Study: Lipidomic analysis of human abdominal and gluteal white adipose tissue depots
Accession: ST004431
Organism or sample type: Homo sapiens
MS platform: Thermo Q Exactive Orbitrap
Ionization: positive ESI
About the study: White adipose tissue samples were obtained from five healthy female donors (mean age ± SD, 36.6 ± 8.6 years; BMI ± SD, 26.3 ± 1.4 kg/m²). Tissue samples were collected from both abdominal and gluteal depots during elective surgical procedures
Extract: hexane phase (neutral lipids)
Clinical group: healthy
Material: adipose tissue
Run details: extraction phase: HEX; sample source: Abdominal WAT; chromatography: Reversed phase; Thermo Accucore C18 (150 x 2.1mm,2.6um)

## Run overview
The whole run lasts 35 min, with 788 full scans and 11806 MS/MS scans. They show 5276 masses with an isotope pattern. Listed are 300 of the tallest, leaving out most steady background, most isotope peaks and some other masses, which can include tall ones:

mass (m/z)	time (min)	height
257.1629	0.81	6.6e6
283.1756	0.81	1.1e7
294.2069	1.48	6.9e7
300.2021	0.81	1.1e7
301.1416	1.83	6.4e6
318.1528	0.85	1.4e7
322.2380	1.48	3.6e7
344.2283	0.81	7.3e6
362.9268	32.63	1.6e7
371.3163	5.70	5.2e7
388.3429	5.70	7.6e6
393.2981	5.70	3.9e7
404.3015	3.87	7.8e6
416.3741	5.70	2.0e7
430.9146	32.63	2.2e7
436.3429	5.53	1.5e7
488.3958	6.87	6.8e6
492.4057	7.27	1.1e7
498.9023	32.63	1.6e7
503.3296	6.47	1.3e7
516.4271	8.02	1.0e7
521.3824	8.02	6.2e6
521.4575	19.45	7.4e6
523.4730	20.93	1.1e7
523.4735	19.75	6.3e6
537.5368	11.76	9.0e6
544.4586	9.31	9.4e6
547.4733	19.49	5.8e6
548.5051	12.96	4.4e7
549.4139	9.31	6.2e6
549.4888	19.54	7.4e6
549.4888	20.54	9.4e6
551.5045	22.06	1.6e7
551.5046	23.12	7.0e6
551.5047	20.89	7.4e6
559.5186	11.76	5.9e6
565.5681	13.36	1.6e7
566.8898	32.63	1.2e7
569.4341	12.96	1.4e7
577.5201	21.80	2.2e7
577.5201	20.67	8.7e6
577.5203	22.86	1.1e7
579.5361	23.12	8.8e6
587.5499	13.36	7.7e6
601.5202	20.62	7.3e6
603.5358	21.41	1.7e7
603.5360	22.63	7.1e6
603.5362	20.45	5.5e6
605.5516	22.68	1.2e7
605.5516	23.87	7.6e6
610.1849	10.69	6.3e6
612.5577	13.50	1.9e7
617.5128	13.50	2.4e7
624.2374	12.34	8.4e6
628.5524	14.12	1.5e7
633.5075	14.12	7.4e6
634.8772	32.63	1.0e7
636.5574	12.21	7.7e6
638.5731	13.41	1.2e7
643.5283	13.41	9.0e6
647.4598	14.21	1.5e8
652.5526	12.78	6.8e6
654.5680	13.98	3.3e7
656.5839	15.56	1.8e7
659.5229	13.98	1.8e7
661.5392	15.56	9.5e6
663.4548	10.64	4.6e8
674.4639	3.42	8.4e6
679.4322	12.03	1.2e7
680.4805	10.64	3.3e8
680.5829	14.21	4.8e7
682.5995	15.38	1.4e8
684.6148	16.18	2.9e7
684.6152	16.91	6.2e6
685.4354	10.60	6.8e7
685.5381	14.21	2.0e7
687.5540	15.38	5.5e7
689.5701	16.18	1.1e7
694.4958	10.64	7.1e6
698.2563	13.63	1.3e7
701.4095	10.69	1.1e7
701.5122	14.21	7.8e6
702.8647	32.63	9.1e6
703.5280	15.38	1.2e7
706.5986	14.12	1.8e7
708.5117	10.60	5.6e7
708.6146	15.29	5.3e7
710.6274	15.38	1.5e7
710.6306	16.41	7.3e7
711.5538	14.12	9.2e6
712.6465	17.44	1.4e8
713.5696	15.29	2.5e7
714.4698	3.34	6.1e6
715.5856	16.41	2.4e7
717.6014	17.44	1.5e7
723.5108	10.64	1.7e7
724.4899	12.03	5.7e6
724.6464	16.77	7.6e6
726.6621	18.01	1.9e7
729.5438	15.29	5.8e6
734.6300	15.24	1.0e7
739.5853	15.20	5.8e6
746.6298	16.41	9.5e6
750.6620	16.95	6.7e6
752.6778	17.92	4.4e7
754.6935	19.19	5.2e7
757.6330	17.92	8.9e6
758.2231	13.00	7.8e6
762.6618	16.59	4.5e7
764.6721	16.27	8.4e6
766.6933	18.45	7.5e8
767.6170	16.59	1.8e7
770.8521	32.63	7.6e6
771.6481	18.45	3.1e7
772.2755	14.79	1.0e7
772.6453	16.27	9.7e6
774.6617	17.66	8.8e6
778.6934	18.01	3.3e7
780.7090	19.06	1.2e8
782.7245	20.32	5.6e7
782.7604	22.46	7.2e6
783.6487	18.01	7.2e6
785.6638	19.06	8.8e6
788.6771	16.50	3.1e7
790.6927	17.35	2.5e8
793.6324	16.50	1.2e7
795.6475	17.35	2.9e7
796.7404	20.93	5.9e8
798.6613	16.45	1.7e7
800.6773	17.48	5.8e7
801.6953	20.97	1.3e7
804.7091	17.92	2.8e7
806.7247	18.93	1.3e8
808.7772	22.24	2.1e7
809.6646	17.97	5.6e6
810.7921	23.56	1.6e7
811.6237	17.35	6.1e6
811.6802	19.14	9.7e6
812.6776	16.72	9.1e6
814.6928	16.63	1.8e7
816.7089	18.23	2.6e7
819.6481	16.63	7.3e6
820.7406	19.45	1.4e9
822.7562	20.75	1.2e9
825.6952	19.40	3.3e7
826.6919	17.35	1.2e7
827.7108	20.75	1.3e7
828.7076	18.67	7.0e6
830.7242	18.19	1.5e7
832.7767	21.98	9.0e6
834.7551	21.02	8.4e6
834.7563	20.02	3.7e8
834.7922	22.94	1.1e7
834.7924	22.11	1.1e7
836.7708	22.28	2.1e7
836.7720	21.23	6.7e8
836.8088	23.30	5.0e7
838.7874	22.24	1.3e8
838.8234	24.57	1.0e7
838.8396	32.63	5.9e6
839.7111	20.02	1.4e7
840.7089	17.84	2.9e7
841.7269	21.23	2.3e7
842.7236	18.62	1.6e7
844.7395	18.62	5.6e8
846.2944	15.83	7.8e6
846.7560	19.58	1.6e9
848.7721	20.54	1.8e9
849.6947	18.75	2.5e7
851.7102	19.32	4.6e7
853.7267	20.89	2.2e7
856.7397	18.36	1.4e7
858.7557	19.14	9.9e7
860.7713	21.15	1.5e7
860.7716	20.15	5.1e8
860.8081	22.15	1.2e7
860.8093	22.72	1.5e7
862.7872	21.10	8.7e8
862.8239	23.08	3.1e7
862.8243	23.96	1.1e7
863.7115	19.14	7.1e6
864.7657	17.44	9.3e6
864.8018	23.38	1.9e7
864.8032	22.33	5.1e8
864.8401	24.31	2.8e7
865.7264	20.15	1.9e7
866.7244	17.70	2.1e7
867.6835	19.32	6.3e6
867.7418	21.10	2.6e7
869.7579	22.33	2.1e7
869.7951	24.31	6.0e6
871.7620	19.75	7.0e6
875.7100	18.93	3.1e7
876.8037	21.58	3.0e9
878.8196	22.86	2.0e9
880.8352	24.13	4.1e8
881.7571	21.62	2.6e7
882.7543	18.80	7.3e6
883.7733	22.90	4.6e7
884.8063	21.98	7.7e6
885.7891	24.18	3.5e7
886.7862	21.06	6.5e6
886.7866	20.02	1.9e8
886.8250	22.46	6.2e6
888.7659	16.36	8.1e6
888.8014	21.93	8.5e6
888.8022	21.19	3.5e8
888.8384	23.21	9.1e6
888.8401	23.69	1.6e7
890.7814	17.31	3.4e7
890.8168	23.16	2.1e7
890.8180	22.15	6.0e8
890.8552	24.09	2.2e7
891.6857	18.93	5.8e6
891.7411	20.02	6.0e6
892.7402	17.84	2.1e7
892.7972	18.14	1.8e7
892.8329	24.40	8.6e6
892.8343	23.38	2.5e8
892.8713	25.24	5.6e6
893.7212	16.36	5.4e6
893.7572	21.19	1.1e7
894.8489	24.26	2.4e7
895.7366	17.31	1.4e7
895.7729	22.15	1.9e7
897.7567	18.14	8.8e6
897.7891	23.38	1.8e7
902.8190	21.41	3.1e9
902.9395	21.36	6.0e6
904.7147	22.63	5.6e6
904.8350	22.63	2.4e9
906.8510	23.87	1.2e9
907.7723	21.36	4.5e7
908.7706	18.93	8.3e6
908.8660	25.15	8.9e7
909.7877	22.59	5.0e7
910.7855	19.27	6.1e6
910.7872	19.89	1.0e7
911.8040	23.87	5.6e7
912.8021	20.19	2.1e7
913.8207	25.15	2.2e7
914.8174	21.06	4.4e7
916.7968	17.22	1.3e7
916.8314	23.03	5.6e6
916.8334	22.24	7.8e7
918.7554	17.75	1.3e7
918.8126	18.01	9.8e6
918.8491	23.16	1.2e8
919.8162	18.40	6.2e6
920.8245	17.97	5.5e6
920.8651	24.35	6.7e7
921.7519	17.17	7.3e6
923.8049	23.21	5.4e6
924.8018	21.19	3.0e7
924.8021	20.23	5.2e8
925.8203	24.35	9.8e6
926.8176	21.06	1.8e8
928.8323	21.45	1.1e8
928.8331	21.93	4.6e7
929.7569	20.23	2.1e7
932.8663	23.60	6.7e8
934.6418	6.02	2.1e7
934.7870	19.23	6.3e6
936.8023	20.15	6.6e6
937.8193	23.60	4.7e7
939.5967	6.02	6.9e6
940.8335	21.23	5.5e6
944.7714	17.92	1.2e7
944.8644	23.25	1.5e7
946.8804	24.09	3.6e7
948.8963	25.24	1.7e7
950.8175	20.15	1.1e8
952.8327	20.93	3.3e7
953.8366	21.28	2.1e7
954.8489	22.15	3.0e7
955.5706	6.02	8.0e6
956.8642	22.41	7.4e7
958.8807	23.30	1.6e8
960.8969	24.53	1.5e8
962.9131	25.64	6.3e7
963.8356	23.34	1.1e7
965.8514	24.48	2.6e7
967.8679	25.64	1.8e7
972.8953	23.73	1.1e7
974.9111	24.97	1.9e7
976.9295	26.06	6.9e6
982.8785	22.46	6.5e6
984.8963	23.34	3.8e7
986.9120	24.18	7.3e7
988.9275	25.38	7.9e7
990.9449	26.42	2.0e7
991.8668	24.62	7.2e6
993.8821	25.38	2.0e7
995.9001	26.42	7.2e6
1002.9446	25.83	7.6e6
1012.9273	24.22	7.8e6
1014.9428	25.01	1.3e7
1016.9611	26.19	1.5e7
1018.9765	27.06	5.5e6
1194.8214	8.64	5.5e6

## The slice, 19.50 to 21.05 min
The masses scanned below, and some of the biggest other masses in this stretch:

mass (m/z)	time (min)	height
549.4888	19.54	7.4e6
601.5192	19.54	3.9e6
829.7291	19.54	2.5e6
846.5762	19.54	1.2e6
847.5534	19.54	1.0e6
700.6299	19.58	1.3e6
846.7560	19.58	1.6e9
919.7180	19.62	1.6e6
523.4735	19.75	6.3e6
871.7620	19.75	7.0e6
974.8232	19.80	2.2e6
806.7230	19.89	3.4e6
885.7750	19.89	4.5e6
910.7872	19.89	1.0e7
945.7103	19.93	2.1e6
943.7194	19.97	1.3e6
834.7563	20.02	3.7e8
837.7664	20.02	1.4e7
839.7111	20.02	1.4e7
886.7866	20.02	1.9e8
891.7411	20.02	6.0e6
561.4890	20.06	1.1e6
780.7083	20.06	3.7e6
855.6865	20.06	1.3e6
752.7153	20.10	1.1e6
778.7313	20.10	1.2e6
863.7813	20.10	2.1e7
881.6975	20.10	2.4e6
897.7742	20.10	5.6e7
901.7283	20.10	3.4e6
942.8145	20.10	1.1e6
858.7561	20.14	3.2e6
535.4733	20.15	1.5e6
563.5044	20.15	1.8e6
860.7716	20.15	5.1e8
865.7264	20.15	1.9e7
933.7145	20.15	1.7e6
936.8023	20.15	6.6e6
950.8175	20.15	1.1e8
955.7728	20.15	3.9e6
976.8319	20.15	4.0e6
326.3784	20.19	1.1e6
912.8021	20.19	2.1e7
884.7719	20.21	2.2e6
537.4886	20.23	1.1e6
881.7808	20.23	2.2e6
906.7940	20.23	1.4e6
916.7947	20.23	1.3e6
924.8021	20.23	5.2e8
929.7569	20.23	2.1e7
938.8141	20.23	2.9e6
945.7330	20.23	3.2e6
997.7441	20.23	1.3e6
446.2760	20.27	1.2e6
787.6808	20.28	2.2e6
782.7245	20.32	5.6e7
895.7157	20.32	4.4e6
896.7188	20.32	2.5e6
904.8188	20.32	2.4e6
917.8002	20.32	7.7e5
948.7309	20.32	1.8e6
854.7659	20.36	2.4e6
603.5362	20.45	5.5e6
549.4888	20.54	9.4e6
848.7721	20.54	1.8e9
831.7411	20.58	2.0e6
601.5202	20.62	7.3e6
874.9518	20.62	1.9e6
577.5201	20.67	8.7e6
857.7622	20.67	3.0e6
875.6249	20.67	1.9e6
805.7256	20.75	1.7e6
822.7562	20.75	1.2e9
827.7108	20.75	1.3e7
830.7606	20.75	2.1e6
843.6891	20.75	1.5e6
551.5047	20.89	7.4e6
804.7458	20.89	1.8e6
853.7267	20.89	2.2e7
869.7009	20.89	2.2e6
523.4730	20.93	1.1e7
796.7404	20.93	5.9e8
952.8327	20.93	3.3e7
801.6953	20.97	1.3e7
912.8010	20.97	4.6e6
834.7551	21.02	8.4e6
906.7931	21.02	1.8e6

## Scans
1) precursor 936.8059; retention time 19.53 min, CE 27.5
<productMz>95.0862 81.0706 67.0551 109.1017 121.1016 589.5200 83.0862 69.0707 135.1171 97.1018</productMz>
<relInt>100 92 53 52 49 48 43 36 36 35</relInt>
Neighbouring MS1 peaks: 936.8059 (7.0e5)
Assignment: triacylglycerol; TG 57:7; C60H102O6; [M+NH4]+. Only the total of carbons and double bonds is known.
Peak assignments: 589.5200 C38H69O4+ | 109.1017 C8H13+ | 97.1018 C7H13+ | 95.0862 C7H11+ | 83.0862 C6H11+ | 81.0706 C6H9+ | 69.0707 C5H9+ | 67.0551 C5H7+

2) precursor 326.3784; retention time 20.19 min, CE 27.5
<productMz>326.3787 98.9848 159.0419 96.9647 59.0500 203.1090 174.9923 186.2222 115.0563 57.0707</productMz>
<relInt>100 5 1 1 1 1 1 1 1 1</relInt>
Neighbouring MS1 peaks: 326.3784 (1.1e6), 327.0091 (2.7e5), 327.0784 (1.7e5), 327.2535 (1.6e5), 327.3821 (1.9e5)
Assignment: Best ion formula, uncertain: C22H48N+.

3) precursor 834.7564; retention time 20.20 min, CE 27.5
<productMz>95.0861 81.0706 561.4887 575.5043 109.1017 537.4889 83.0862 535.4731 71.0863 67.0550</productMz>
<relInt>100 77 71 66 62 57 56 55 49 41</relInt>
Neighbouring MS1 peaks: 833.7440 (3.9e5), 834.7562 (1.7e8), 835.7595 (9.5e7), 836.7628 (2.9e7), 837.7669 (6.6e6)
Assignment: Level 3: TG 49:2 | C52H96O6 | [M+NH4]+. Only the total of carbons and double bonds is known.
Peak assignments: 575.5043 C37H67O4+ | 561.4887 C36H65O4+ | 537.4889 C34H65O4+ | 535.4731 C34H63O4+ | 109.1017 C8H13+ | 95.0861 C7H11+ | 83.0862 C6H11+ | 81.0706 C6H9+ | 71.0863 C5H11+ | 67.0550 C5H7+

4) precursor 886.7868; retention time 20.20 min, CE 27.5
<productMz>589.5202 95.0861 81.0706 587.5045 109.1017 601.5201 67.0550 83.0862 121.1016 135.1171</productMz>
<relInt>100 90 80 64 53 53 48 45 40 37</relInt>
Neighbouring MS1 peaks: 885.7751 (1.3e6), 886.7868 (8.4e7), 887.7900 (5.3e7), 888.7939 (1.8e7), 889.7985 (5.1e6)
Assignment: Level 3: TG 53:4 | C56H100O6 | [M+NH4]+.
Peak assignments: 601.5201 C39H69O4+ | 589.5202 C38H69O4+ | 587.5045 C38H67O4+ | 109.1017 C8H13+ | 95.0861 C7H11+ | 83.0862 C6H11+ | 81.0706 C6H9+ | 67.0550 C5H7+

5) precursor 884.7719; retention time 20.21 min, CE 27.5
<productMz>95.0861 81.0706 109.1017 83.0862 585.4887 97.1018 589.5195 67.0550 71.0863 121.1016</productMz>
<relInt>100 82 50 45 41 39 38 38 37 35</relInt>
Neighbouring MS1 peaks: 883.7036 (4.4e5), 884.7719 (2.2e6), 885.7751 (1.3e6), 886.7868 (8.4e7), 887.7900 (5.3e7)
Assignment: triacylglycerol; TG 53:5; C56H98O6; [M+NH4]+. Only the total of carbons and double bonds is known.
Peak assignments: 585.4887 C38H65O4+ | 109.1017 C8H13+ | 97.1018 C7H13+ | 95.0861 C7H11+ | 83.0862 C6H11+ | 81.0706 C6H9+ | 71.0863 C5H11+ | 67.0550 C5H7+

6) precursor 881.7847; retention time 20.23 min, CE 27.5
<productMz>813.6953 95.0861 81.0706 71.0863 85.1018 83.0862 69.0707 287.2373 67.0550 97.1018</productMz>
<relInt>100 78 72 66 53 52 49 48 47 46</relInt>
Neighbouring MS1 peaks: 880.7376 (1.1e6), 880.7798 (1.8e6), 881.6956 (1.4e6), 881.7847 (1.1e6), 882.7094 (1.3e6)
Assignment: Small ions: 97.1018 C7H13+, 95.0861 C7H11+, 85.1018 C6H13+, 83.0862 C6H11+, 81.0706 C6H9+, 71.0863 C5H11+, 69.0707 C5H9+, 67.0550 C5H7+. The spectrum may be mixed.

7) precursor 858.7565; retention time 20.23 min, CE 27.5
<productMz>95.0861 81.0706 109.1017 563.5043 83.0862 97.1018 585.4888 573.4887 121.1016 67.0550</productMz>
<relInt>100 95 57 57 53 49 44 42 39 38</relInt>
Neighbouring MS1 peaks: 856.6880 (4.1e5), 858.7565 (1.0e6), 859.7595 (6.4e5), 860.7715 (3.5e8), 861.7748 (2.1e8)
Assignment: Level 3: TG 51:4 | C54H96O6 | [M+NH4]+.
Peak assignments: 585.4888 C38H65O4+ | 573.4887 C37H65O4+ | 563.5043 C36H67O4+ | 109.1017 C8H13+ | 97.1018 C7H13+ | 95.0861 C7H11+ | 83.0862 C6H11+ | 81.0706 C6H9+ | 67.0550 C5H7+

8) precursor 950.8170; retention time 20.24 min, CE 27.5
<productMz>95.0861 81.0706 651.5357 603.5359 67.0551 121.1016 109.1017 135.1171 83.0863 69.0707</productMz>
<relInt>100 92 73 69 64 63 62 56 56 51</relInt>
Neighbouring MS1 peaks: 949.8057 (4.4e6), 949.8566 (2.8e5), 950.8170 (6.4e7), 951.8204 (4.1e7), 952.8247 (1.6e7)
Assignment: [M+NH4]+ of TG 58:7, C61H104O6 (rule-based lipid annotation).
Peak assignments: 651.5357 C43H71O4+ | 603.5359 C39H71O4+ | 109.1017 C8H13+ | 95.0861 C7H11+ | 83.0863 C6H11+ | 81.0706 C6H9+ | 69.0707 C5H9+ | 67.0551 C5H7+

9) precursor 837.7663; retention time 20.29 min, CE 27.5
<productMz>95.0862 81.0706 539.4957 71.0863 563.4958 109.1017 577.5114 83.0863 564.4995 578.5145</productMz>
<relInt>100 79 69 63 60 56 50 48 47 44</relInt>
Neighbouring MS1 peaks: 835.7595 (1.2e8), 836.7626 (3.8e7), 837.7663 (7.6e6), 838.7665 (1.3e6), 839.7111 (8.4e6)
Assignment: The ion is C51H101N2O6+. This ion alone may not settle the call. (p = 0.96).
Peak assignments: 577.5114 C36H67NO4+• | 564.4995 C35H66NO4+ | 563.4958 C35H65NO4+• | 109.1017 C8H13+ | 95.0862 C7H11+ | 83.0863 C6H11+ | 81.0706 C6H9+ | 71.0863 C5H11+

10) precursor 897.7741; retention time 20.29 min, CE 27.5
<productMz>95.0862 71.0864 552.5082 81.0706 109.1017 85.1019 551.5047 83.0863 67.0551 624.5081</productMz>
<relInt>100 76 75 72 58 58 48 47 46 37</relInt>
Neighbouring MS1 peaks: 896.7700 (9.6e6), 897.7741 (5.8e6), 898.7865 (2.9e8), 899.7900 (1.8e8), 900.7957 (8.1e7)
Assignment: Best ion formula, uncertain: C57H102NO6+.

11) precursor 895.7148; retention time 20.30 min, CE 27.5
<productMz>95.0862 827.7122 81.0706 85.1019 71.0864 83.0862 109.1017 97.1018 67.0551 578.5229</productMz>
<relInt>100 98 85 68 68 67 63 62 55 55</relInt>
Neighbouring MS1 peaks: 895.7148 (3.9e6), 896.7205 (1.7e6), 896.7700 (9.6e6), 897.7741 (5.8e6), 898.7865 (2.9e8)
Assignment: Best ion formula, uncertain: C55H100KO6+.
Peak assignments: 578.5229 C39H71K+• | 109.1017 C8H13+ | 97.1018 C7H13+ | 95.0862 C7H11+ | 85.1019 C6H13+ | 83.0862 C6H11+ | 81.0706 C6H9+ | 71.0864 C5H11+ | 67.0551 C5H7+

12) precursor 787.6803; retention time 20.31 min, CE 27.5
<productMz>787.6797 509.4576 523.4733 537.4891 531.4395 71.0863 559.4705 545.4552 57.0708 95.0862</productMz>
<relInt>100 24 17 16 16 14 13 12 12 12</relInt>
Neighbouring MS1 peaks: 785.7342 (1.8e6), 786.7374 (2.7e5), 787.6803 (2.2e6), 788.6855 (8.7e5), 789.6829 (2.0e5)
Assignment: Best ion formula, uncertain: C48H92NaO6+.
Peak assignments: 787.6797 C48H92NaO6+ precursor | 559.4705 C34H64NaO4+ | 545.4552 C33H62NaO4+ | 531.4395 C32H60NaO4+ | 95.0862 C7H11+ | 71.0863 C5H11+ | 57.0708 C4H9+

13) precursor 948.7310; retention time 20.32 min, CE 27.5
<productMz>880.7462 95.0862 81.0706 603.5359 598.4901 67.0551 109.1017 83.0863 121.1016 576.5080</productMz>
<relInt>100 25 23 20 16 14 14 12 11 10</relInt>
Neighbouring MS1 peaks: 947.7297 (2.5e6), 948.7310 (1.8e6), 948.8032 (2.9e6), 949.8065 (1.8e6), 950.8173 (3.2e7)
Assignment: Small ions: 109.1017 C8H13+, 95.0862 C7H11+, 83.0863 C6H11+, 81.0706 C6H9+, 67.0551 C5H7+. The spectrum may be mixed.

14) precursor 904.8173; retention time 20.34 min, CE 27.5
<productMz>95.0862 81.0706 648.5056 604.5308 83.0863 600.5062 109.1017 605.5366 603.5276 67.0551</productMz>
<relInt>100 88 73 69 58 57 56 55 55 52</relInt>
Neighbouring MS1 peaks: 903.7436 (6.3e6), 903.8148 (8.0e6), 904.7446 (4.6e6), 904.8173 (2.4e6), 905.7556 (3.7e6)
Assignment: Small ions: 109.1017 C8H13+, 95.0862 C7H11+, 83.0863 C6H11+, 81.0706 C6H9+, 67.0551 C5H7+. The spectrum may be mixed.

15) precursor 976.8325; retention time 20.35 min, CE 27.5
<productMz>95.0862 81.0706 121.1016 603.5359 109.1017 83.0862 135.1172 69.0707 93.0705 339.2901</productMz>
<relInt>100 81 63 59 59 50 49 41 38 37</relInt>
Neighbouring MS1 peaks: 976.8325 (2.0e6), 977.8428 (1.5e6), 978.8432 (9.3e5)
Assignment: triacylglycerol; TG 60:8; C63H106O6; [M+NH4]+. Only the total of carbons and double bonds is known.
Peak assignments: 603.5359 C39H71O4+ | 339.2901 C21H39O3+ | 109.1017 C8H13+ | 95.0862 C7H11+ | 93.0705 C7H9+ | 83.0862 C6H11+ | 81.0706 C6H9+ | 69.0707 C5H9+

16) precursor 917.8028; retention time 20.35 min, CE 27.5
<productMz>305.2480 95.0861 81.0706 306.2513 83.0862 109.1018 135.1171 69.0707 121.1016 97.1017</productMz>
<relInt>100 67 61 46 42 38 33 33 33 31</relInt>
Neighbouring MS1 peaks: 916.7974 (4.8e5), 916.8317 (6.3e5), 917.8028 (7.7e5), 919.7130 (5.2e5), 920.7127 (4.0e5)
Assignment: Small ions: 109.1018 C8H13+, 97.1017 C7H13+, 95.0861 C7H11+, 83.0862 C6H11+, 81.0706 C6H9+, 69.0707 C5H9+.

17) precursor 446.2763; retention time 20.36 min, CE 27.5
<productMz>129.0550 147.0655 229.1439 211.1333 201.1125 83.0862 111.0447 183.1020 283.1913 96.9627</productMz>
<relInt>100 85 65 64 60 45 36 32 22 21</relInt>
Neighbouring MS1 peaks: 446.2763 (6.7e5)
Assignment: Likely formula C22H36O8 ([M+NH4]+, ion C22H40NO8+). (p = 0.92).
Chance of each structure for C22H36O8 [M+NH4]+: O=C1CCCCC(=O)OCCCCOC(=O)CCCCC(=O)OCCCCCCO1 (in silico), p=9% | CC1(C)COC(=O)CCCCC(=O)OCC(C)(C)COC(=O)CCCCC(=O)OC1, p=4% | O=C1CCCCCCC(=O)OCCCCOC(=O)CCCCC(=O)OCCCCO1 (in silico), p=3% | other, p=84%
Peak assignments: 283.1913 C16H27O4+ | 229.1439 C12H21O4+ | 211.1333 C12H19O3+ | 201.1125 C10H17O4+ | 183.1020 C10H15O3+ | 147.0655 C6H11O4+ | 129.0550 C6H9O3+ | 111.0447 C6H7O2+ | 83.0862 C6H11+

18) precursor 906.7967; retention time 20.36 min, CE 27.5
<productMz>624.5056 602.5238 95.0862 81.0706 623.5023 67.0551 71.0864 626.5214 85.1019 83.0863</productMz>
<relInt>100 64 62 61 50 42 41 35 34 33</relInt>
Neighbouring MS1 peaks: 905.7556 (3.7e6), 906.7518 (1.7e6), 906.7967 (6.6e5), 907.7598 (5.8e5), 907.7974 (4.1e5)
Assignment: Best ion formula, uncertain: C59H104NO5+. This ion alone may not settle the call. (p = 0.54) The spectrum may be mixed.
Peak assignments: 95.0862 C7H11+ | 85.1019 C6H13+ | 83.0863 C6H11+ | 81.0706 C6H9+ | 71.0864 C5H11+ | 67.0551 C5H7+

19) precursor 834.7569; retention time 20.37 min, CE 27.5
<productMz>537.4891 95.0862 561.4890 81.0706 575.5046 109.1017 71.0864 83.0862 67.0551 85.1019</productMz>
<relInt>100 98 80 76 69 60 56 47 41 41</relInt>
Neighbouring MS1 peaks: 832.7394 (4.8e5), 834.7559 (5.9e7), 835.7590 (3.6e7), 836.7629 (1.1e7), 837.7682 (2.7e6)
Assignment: Lipid: TG 49:2 (C52H96O6, [M+NH4]+). Only the total of carbons and double bonds is known.
Peak assignments: 575.5046 C37H67O4+ | 561.4890 C36H65O4+ | 537.4891 C34H65O4+ | 109.1017 C8H13+ | 95.0862 C7H11+ | 85.1019 C6H13+ | 83.0862 C6H11+ | 81.0706 C6H9+ | 71.0864 C5H11+ | 67.0551 C5H7+

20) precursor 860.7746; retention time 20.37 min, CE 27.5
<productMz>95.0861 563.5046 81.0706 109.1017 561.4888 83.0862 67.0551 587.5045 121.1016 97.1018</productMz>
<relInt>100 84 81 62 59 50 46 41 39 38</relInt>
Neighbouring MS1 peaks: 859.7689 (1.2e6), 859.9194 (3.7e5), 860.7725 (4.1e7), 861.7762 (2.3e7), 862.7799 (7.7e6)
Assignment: [M+NH4]+ of TG 51:3, C54H98O6 (rule-based lipid annotation). Only the total of carbons and double bonds is known.
Peak assignments: 587.5045 C38H67O4+ | 563.5046 C36H67O4+ | 561.4888 C36H65O4+ | 109.1017 C8H13+ | 97.1018 C7H13+ | 95.0861 C7H11+ | 83.0862 C6H11+ | 81.0706 C6H9+ | 67.0551 C5H7+

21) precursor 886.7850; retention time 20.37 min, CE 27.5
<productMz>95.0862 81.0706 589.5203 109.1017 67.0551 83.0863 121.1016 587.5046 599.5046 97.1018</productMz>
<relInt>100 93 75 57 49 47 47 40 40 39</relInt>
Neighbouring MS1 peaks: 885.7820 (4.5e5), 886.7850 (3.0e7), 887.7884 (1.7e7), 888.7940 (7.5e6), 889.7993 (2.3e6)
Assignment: [M+NH4]+ of TG 53:4, C56H100O6 (rule-based lipid annotation).
Peak assignments: 599.5046 C39H67O4+ | 589.5203 C38H69O4+ | 587.5046 C38H67O4+ | 109.1017 C8H13+ | 97.1018 C7H13+ | 95.0862 C7H11+ | 83.0863 C6H11+ | 81.0706 C6H9+ | 67.0551 C5H7+

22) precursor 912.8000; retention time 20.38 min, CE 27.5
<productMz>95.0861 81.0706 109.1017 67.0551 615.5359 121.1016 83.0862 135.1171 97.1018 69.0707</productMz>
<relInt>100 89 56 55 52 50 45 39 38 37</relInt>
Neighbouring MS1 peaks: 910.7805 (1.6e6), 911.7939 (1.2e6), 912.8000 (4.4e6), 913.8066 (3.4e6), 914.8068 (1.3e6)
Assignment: Level 3: TG 55:5 | C58H102O6 | [M+NH4]+.
Peak assignments: 615.5359 C40H71O4+ | 109.1017 C8H13+ | 97.1018 C7H13+ | 95.0861 C7H11+ | 83.0862 C6H11+ | 81.0706 C6H9+ | 69.0707 C5H9+ | 67.0551 C5H7+

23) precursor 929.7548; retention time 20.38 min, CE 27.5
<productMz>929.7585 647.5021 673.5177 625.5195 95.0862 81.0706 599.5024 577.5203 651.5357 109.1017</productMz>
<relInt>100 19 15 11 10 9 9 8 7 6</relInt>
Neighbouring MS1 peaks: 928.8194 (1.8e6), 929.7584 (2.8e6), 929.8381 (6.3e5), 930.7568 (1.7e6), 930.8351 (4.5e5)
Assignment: Best ion formula, uncertain: C59H102NaO6+.
Peak assignments: 929.7585 C59H102NaO6+ precursor | 673.5177 C43H70NaO4+ | 647.5021 C41H68NaO4+ | 625.5195 C39H70NaO4+ | 599.5024 C37H68NaO4+ | 109.1017 C8H13+ | 95.0862 C7H11+ | 81.0706 C6H9+

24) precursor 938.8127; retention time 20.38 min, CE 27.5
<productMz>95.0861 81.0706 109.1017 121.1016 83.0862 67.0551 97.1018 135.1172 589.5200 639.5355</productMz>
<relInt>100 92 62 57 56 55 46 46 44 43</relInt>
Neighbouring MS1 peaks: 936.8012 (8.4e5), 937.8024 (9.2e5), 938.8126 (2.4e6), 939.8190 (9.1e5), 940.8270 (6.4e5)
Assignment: Best ion formula, uncertain: C60H106NO6+.

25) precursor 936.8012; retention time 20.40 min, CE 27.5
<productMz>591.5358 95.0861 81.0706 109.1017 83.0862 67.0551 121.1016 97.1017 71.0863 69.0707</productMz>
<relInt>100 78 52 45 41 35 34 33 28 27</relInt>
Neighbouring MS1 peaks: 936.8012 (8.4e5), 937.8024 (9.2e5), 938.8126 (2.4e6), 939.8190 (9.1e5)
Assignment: [M+NH4]+ of TG 57:7, C60H102O6 (rule-based lipid annotation).
Peak assignments: 591.5358 C38H71O4+ | 109.1017 C8H13+ | 97.1017 C7H13+ | 95.0861 C7H11+ | 83.0862 C6H11+ | 81.0706 C6H9+ | 71.0863 C5H11+ | 69.0707 C5H9+ | 67.0551 C5H7+

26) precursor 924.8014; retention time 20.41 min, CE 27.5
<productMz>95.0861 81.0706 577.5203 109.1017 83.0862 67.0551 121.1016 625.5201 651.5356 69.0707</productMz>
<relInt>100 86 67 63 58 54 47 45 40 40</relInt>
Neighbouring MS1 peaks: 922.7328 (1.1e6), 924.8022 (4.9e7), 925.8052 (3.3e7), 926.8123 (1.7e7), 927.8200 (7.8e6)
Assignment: Elutes with scan 23, and the two masses fit one molecule, C59H102O6, as [M+Na]+ there and [M+NH4]+ here. Lipid: TG 56:6 (C59H102O6, [M+NH4]+). Sum composition; the individual chains are not resolved.
Peak assignments: 651.5356 C43H71O4+ | 625.5201 C41H69O4+ | 577.5203 C37H69O4+ | 109.1017 C8H13+ | 95.0861 C7H11+ | 83.0862 C6H11+ | 81.0706 C6H9+ | 69.0707 C5H9+ | 67.0551 C5H7+

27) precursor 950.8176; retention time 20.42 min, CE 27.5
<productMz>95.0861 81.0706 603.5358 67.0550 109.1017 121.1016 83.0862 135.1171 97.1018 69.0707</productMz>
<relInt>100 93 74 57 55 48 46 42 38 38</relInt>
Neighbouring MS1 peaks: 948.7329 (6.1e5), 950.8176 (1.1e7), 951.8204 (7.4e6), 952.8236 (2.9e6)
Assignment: [M+NH4]+ of TG 58:7, C61H104O6 (rule-based lipid annotation). Only the total of carbons and double bonds is known.
Peak assignments: 603.5358 C39H71O4+ | 109.1017 C8H13+ | 97.1018 C7H13+ | 95.0861 C7H11+ | 83.0862 C6H11+ | 81.0706 C6H9+ | 69.0707 C5H9+ | 67.0550 C5H7+

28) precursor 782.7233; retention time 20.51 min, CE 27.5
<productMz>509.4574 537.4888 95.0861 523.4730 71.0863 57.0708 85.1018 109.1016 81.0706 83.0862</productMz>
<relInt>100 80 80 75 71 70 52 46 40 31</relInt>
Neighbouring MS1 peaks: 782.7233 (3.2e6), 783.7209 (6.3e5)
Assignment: [M+NH4]+ of TG 45:0, C48H92O6 (rule-based lipid annotation). Only the total of carbons and double bonds is known.
Peak assignments: 537.4888 C34H65O4+ | 523.4730 C33H63O4+ | 509.4574 C32H61O4+ | 109.1016 C8H13+ | 95.0861 C7H11+ | 85.1018 C6H13+ | 83.0862 C6H11+ | 81.0706 C6H9+ | 71.0863 C5H11+ | 57.0708 C4H9+

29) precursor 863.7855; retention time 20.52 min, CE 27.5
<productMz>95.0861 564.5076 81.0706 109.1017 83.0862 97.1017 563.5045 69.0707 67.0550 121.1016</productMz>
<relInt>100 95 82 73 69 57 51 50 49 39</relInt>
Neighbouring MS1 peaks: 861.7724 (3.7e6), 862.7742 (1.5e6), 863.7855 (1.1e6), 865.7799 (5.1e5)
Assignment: Best ion formula, uncertain: C53H103N2O6+. This ion alone may not settle the call. (p = 0.67).
Peak assignments: 109.1017 C8H13+ | 97.1017 C7H13+ | 95.0861 C7H11+ | 83.0862 C6H11+ | 81.0706 C6H9+ | 69.0707 C5H9+ | 67.0550 C5H7+

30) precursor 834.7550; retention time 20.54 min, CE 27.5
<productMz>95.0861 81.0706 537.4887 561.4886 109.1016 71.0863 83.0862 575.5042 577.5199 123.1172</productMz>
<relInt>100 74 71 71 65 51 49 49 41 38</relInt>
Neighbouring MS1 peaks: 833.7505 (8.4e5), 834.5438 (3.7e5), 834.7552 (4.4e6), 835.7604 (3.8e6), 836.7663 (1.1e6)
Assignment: Lipid: TG 49:2 (C52H96O6, [M+NH4]+). Only the total of carbons and double bonds is known.
Peak assignments: 577.5199 C37H69O4+ | 575.5042 C37H67O4+ | 561.4886 C36H65O4+ | 537.4887 C34H65O4+ | 109.1016 C8H13+ | 95.0861 C7H11+ | 83.0862 C6H11+ | 81.0706 C6H9+ | 71.0863 C5H11+

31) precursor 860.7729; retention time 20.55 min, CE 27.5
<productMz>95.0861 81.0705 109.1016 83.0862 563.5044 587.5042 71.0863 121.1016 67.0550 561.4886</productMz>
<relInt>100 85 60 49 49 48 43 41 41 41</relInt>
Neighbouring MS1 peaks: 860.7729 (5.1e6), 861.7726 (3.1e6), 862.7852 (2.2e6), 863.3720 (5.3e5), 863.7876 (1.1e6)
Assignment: [M+NH4]+ of TG 51:3, C54H98O6 (rule-based lipid annotation). Only the total of carbons and double bonds is known.
Peak assignments: 587.5042 C38H67O4+ | 563.5044 C36H67O4+ | 561.4886 C36H65O4+ | 109.1016 C8H13+ | 95.0861 C7H11+ | 83.0862 C6H11+ | 81.0705 C6H9+ | 71.0863 C5H11+ | 67.0550 C5H7+

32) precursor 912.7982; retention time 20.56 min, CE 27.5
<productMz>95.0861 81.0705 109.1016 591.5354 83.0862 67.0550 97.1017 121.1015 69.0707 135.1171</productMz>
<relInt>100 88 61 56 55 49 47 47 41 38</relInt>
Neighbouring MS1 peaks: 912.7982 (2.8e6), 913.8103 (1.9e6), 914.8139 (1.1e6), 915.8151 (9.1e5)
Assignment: Likely formula C58H102O6 ([M+NH4]+, ion C58H106NO6+). (p = 0.99). Likely class: Glycerolipids.
Peak assignments: 591.5354 C38H71O4+ | 109.1016 C8H13+ | 97.1017 C7H13+ | 95.0861 C7H11+ | 83.0862 C6H11+ | 81.0705 C6H9+ | 69.0707 C5H9+ | 67.0550 C5H7+

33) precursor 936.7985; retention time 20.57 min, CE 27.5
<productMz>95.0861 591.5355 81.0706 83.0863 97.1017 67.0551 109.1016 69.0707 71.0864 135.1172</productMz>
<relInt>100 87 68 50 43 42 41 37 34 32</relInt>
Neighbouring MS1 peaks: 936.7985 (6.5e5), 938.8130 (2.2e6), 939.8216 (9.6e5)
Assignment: Likely formula C60H102O6 ([M+NH4]+, ion C60H106NO6+). (p = 0.99). Likely class: Glycerolipids.
Peak assignments: 591.5355 C38H71O4+ | 109.1016 C8H13+ | 97.1017 C7H13+ | 95.0861 C7H11+ | 83.0863 C6H11+ | 81.0706 C6H9+ | 71.0864 C5H11+ | 69.0707 C5H9+ | 67.0551 C5H7+

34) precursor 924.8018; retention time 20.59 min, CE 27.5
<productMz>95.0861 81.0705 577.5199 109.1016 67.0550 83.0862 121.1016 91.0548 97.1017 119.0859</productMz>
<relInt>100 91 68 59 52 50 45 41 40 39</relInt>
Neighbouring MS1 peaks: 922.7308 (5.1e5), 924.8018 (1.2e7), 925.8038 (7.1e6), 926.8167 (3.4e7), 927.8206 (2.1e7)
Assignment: This mass peaks at the same time as that of scan 23, and the two masses fit one molecule, C59H102O6, as [M+Na]+ there and [M+NH4]+ here. triacylglycerol; TG 56:6; C59H102O6; [M+NH4]+.
Peak assignments: 577.5199 C37H69O4+ | 119.0859 C9H11+ | 109.1016 C8H13+ | 97.1017 C7H13+ | 95.0861 C7H11+ | 91.0548 C7H7+ | 83.0862 C6H11+ | 81.0705 C6H9+ | 67.0550 C5H7+

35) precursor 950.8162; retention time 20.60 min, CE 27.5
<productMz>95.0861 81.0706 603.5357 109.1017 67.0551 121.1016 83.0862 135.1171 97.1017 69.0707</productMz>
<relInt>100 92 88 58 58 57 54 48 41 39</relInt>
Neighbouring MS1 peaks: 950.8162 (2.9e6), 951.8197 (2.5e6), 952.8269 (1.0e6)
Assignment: Lipid: TG 58:7 (C61H104O6, [M+NH4]+).
Peak assignments: 603.5357 C39H71O4+ | 109.1017 C8H13+ | 97.1017 C7H13+ | 95.0861 C7H11+ | 83.0862 C6H11+ | 81.0706 C6H9+ | 69.0707 C5H9+ | 67.0551 C5H7+

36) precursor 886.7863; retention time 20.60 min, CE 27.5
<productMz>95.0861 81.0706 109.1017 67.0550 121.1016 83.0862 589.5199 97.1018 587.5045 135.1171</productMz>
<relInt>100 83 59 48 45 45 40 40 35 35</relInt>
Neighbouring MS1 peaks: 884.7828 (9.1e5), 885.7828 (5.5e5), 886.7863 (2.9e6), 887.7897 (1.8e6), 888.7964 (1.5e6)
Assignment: Lipid: TG 53:4 (C56H100O6, [M+NH4]+). Sum composition; the individual chains are not resolved.
Peak assignments: 589.5199 C38H69O4+ | 587.5045 C38H67O4+ | 109.1017 C8H13+ | 97.1018 C7H13+ | 95.0861 C7H11+ | 83.0862 C6H11+ | 81.0706 C6H9+ | 67.0550 C5H7+

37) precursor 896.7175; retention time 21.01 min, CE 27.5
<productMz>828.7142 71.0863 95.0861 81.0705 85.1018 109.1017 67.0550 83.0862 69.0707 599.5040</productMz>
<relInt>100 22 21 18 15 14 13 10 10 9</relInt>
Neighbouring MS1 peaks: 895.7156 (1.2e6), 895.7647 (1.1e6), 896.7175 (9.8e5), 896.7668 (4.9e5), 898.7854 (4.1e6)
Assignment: Small ions: 109.1017 C8H13+, 95.0861 C7H11+, 85.1018 C6H13+, 83.0862 C6H11+, 81.0705 C6H9+, 71.0863 C5H11+, 69.0707 C5H9+, 67.0550 C5H7+.

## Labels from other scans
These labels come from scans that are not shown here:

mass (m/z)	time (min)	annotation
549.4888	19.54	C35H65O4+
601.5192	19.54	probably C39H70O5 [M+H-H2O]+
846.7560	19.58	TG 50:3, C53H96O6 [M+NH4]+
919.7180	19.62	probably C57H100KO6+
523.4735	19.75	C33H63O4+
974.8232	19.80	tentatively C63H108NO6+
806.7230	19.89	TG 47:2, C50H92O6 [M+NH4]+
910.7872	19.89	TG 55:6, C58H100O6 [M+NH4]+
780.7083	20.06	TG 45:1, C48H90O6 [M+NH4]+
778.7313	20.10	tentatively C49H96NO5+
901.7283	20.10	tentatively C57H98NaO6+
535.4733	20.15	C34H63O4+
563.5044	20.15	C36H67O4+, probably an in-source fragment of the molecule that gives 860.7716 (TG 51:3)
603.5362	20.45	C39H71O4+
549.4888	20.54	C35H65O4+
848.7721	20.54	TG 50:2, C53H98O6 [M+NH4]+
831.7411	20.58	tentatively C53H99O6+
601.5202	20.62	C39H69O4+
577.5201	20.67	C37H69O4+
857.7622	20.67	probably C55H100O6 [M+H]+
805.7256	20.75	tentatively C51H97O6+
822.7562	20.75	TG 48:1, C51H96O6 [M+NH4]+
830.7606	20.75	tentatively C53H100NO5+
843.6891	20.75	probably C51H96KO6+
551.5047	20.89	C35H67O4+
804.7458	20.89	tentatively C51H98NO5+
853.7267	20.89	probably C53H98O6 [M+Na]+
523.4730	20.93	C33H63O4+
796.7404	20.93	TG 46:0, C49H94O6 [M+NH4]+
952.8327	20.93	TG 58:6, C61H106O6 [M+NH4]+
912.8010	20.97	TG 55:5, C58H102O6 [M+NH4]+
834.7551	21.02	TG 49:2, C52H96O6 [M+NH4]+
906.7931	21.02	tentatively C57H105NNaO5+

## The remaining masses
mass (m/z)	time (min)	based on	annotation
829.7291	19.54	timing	probably [M+H]+ of the molecule that gives 846.7560 (TG 50:3)
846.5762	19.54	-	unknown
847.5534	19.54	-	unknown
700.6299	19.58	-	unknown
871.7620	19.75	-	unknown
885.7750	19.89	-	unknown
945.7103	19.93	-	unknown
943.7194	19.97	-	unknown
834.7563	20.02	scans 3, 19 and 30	TG 49:2, C52H96O6 [M+NH4]+
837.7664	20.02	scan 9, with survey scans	probably an isotope peak of 834.7563, and not the ion that its scan alone suggests
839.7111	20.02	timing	probably [M+Na]+ of the molecule that gives 834.7563 (TG 49:2)
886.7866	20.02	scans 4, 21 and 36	TG 53:4, C56H100O6 [M+NH4]+
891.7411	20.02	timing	probably [M+Na]+ of the molecule that gives 886.7866 (TG 53:4)
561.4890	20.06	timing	probably an in-source fragment of the molecule that gives 834.7563 (TG 49:2)
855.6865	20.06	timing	probably [M+K]+ of the molecule that gives 834.7563 (TG 49:2)
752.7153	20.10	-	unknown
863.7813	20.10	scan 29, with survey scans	probably an isotope peak of 860.7716, and not the ion that its scan alone suggests
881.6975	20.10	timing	probably [M+K]+ of the molecule that gives 860.7716 (TG 51:3)
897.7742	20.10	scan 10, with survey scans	probably an isotope peak of 896.7709
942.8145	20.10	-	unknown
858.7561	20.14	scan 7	TG 51:4, C54H96O6 [M+NH4]+
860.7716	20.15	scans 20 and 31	TG 51:3, C54H98O6 [M+NH4]+
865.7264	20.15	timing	probably [M+Na]+ of the molecule that gives 860.7716 (TG 51:3)
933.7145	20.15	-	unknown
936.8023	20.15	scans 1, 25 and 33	TG 57:7, C60H102O6 [M+NH4]+
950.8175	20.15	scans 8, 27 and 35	TG 58:7, C61H104O6 [M+NH4]+
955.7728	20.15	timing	probably [M+Na]+ of the molecule that gives 950.8175 (TG 58:7)
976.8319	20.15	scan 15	TG 60:8, C63H106O6 [M+NH4]+
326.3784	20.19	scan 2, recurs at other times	tentatively C22H48N+ (perhaps background, or a peak's tail)
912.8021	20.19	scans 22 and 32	TG 55:5, C58H102O6 [M+NH4]+
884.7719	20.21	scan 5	TG 53:5, C56H98O6 [M+NH4]+
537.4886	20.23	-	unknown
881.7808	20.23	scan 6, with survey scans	probably an isotope peak of 880.7777
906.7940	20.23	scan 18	tentatively C59H104NO5+ (the spectrum may be mixed)
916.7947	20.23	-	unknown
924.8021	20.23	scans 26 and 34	TG 56:6, C59H102O6 [M+NH4]+
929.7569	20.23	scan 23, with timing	probably [M+Na]+ of the molecule that gives 924.8021 (TG 56:6)
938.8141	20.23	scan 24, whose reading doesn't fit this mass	unknown
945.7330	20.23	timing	probably [M+K]+ of the molecule that gives 924.8021 (TG 56:6)
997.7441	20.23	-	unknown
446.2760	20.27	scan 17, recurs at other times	probably C22H36O8 [M+NH4]+ (perhaps background, or a peak's tail)
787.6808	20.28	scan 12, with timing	probably [M+Na]+ of the molecule that gives 782.7245 (TG 45:0)
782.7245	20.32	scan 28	TG 45:0, C48H92O6 [M+NH4]+
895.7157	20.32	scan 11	tentatively C55H100KO6+
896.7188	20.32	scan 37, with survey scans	probably an isotope peak of 895.7157
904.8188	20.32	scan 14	unknown
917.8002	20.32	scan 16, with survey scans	probably an isotope peak of 916.7947
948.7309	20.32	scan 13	unknown
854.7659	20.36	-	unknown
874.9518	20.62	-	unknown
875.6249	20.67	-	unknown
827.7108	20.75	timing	probably [M+Na]+ of the molecule that gives 822.7562 (TG 48:1)
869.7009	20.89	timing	probably [M+K]+ of the molecule that gives 853.7267 (C53H98O6)
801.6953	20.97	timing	probably [M+Na]+ of the molecule that gives 796.7404 (TG 46:0)

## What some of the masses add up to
- At 19.58 min, 2 masses probably come from one molecule, TG 50:3 (C53H96O6): 846.7560 [M+NH4]+ and 829.7291 [M+H]+.
- At 20.02 min, 4 masses probably come from one molecule, TG 49:2 (C52H96O6): 834.7563 [M+NH4]+, 839.7111 [M+Na]+, 855.6865 [M+K]+ and 561.4890 fragment.
- At 20.02 min, 2 masses probably come from one molecule, TG 53:4 (C56H100O6): 886.7866 [M+NH4]+ and 891.7411 [M+Na]+.
- At 20.15 min, 4 masses probably come from one molecule, TG 51:3 (C54H98O6): 860.7716 [M+NH4]+, 865.7264 [M+Na]+, 881.6975 [M+K]+ and 563.5044 fragment.
- At 20.15 min, 2 masses probably come from one molecule, TG 58:7 (C61H104O6): 950.8175 [M+NH4]+ and 955.7728 [M+Na]+.
- At 20.23 min, 3 masses probably come from one molecule, TG 56:6 (C59H102O6): 924.8021 [M+NH4]+, 929.7569 [M+Na]+ and 945.7330 [M+K]+.
- At 20.32 min, 2 masses probably come from one molecule, TG 45:0 (C48H92O6): 782.7245 [M+NH4]+ and 787.6808 [M+Na]+.
- At 20.75 min, 2 masses probably come from one molecule, TG 48:1 (C51H96O6): 822.7562 [M+NH4]+ and 827.7108 [M+Na]+.
- At 20.89 min, 2 masses probably come from one molecule, C53H98O6: 853.7267 [M+Na]+ and 869.7009 [M+K]+.
- At 20.93 min, 2 masses probably come from one molecule, TG 46:0 (C49H94O6): 796.7404 [M+NH4]+ and 801.6953 [M+Na]+.